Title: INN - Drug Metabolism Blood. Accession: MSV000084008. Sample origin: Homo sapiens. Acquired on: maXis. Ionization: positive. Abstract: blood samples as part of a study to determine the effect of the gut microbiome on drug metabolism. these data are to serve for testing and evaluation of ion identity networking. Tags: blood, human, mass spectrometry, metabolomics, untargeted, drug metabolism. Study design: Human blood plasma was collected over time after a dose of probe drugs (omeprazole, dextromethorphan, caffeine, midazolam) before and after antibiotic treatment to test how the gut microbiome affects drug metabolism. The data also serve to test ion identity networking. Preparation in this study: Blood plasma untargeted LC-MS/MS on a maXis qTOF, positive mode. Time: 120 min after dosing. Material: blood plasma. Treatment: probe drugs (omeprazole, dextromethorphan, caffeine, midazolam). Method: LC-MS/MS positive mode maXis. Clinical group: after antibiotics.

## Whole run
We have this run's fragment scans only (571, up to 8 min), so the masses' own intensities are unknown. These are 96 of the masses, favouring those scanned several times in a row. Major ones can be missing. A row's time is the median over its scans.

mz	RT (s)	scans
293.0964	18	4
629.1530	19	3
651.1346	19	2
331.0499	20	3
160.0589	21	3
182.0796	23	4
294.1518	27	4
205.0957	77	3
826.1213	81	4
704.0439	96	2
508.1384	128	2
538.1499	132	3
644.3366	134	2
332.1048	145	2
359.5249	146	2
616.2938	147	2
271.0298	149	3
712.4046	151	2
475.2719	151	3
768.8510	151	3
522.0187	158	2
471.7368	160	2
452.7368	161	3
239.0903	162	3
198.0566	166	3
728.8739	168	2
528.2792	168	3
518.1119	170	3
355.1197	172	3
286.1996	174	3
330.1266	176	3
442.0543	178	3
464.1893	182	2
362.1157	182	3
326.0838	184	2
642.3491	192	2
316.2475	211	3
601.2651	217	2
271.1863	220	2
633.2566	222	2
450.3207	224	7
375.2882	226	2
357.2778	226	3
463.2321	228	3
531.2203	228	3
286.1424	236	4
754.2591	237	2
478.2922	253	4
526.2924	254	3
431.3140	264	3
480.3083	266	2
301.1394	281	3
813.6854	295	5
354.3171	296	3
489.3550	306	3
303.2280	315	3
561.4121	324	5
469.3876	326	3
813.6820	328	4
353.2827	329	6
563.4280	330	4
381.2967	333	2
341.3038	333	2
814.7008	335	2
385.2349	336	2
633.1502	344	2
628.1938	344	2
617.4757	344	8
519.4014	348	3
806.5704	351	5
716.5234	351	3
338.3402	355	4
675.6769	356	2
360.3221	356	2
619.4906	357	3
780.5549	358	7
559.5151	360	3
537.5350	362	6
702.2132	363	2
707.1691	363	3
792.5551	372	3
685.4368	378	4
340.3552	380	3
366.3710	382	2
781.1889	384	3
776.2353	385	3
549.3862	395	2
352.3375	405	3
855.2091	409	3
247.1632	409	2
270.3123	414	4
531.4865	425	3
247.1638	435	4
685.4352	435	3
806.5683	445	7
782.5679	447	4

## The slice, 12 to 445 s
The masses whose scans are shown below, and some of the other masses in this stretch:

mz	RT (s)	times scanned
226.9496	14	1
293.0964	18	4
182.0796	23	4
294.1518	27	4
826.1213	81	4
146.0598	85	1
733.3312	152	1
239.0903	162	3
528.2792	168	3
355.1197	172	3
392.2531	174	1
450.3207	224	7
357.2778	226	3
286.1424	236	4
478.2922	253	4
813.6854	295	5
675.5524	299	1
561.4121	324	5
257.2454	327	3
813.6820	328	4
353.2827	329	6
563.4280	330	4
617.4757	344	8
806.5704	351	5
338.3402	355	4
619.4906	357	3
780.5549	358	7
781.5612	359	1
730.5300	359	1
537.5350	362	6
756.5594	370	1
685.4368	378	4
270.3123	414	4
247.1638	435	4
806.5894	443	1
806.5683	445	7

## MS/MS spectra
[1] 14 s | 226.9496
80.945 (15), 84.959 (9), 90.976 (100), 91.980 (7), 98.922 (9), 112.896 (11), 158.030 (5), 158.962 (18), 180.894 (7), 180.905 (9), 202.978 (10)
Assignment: Likely salt cluster ion. This scan alone may not settle the call. (p = 0.94)

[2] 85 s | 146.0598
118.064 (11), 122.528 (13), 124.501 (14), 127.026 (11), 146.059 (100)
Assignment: Precursor loses CO to 118.064. The ion is C9H8NO+. This scan alone may not settle the call.

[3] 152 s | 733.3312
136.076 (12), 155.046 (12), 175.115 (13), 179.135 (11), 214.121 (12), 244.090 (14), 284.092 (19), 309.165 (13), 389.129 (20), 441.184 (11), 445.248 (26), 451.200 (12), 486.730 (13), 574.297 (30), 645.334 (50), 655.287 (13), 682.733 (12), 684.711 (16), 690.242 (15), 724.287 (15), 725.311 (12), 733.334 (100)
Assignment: Candidate ion formulas, none certain: C41H53N2O6S2+, score 0.09.

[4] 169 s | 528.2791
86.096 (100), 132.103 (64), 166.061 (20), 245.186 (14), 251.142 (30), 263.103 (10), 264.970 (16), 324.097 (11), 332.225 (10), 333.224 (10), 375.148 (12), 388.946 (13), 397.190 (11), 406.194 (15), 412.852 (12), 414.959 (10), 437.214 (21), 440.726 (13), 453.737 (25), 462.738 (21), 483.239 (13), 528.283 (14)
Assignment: Precursor loses C3H9NO2 to 437.214. Fragments with one fitting formula: 132.103 C6H14NO2+, 86.096 C5H12N+. Commonly read as 86.096 (leucine or isoleucine immonium), though other structures fit.

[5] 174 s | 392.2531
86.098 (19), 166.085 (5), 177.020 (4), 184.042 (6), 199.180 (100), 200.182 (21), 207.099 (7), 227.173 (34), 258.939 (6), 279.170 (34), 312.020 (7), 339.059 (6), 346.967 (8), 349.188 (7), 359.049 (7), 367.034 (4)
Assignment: Ion C21H34N3O4+, likely [M+H]+ of C21H33N3O4; structure open. (p = 0.76).
Structure candidates for C21H33N3O4 [M+H]+, most likely first: 0.34 Leu-Leu-Phe, CC(C)CC(N)C(=O)NC(CC(C)C)C(=O)NC(Cc1ccccc1)C(=O)O; 0.16 Leu-Ile-Phe, CCC(C)C(NC(=O)C(N)CC(C)C)C(=O)NC(Cc1ccccc1)C(=O)O; 0.09 Ile-Leu-Phe, CCC(C)C(N)C(=O)NC(CC(C)C)C(=O)NC(Cc1ccccc1)C(=O)O; 0.07 Ile-Ile-Phe, CCC(C)C(N)C(=O)NC(C(=O)NC(Cc1ccccc1)C(=O)O)C(C)CC; 0.05 CCCCC(N)C(=O)NC(CC(C)C)C(=O)NC(Cc1ccccc1)C(=O)O; 0.29 something else

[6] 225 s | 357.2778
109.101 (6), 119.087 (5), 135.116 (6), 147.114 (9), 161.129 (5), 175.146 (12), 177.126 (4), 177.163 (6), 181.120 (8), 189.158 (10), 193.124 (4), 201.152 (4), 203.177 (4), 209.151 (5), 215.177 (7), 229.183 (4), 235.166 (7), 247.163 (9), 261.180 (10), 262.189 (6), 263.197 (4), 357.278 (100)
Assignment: Fragments: 261.180 C17H25O2+, 175.146 C13H19+, 147.114 C11H15+. Tentative composition C24H37O2+. (p = 0.86)

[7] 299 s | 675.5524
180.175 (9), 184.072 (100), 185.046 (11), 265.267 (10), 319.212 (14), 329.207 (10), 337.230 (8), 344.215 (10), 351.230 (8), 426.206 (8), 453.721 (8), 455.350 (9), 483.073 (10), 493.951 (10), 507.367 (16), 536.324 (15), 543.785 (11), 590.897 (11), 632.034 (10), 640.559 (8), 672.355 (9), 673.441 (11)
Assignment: Ion C37H76N2O6P+, likely [M+H]+ of C37H75N2O6P; structure open. This scan alone may not settle the call. (p = 0.72)

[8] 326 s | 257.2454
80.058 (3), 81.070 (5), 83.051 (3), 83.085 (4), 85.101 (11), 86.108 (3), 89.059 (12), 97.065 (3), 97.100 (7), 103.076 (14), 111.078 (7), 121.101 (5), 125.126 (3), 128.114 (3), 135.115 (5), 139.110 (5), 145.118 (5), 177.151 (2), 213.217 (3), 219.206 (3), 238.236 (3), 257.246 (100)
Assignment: Assigned ions: 111.078 C7H11O+, 103.076 C5H11O2+, 97.100 C7H13+, 85.101 C6H13+. Tentative composition C16H33O2+. (p = 0.86). Likely class: Fatty Acyls.
Structure candidates for C16H32O2 [M+H]+, most likely first: 0.24 Methyl pentadecanoate, CCCCCCCCCCCCCCC(=O)OC; 0.76 something else

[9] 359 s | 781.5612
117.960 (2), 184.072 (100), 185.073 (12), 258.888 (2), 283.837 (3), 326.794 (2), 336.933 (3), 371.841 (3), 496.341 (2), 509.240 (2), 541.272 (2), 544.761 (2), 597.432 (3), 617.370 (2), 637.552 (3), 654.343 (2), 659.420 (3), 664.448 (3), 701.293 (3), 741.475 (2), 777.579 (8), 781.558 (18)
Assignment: Tentatively the lipid PC 36:5 (C44H78NO8P, [M+H]+). The selected precursor is its M+1 isotope peak. (p = 0.57)

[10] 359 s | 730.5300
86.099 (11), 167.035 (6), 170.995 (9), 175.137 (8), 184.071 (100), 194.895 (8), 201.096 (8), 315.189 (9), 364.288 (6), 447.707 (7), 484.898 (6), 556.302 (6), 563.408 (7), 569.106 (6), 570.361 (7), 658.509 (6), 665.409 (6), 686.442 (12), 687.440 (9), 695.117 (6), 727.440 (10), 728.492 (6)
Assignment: Ion C40H77NO8P+, likely [M+H]+ of C40H76NO8P; structure open. This scan alone may not settle the call. (p = 0.85)

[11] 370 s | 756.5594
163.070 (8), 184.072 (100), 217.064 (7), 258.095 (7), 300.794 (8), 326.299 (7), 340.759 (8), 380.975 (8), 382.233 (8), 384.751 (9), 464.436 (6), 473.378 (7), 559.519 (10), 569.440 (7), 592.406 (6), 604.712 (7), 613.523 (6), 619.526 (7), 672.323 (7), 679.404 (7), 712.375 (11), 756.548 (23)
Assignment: Fragments: 619.526 C39H71O5+, 217.064 C16H9O+, 184.072 C5H15NO4P+. Tentatively the lipid PC 34:3 (C42H78NO8P, [M+H]+). (p = 0.58)

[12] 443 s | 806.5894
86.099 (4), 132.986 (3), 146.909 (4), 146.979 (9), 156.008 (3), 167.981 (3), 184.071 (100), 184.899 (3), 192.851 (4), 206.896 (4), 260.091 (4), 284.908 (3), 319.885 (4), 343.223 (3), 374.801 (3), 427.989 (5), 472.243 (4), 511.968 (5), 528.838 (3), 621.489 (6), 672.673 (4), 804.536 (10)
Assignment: Assigned product ions: 260.091 C14H14NO4+, 184.071 C5H15NO4P+. Tentatively the lipid PC 35:1;O2 (C43H84NO10P, [M+H]+). (p = 0.58)

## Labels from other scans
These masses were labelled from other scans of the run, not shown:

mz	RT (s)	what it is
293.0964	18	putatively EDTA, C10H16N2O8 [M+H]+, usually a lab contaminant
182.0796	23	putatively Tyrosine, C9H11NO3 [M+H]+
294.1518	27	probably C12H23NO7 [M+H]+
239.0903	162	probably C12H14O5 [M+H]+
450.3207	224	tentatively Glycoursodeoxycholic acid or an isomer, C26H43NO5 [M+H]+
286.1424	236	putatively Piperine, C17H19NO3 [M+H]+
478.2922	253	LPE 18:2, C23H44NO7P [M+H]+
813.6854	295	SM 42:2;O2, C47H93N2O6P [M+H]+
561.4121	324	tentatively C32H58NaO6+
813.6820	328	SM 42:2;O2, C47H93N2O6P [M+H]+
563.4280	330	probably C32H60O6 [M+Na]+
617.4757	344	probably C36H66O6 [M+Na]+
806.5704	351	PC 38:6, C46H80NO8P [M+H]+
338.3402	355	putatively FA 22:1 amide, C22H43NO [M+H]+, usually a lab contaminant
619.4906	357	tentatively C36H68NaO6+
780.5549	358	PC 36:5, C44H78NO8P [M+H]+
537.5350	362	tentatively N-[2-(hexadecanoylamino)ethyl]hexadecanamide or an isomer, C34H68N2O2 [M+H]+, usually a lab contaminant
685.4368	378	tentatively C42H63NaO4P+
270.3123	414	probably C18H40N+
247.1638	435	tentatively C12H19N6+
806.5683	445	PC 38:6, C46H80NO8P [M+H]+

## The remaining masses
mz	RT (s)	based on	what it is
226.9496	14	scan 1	probably a salt cluster ion
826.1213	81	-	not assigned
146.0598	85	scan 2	probably C9H8NO+
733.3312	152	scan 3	not assigned
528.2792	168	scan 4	not assigned
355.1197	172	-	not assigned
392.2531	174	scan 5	probably C21H33N3O4 [M+H]+
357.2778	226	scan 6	tentatively C24H37O2+
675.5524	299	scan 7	probably C37H75N2O6P [M+H]+
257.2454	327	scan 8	tentatively C16H33O2+
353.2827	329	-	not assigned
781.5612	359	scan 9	perhaps an isotope peak of C44H79NO8P+
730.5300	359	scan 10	probably C40H76NO8P [M+H]+
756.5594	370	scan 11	tentatively PC 34:3, C42H78NO8P [M+H]+
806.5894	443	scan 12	tentatively PC 35:1;O2, C43H84NO10P [M+H]+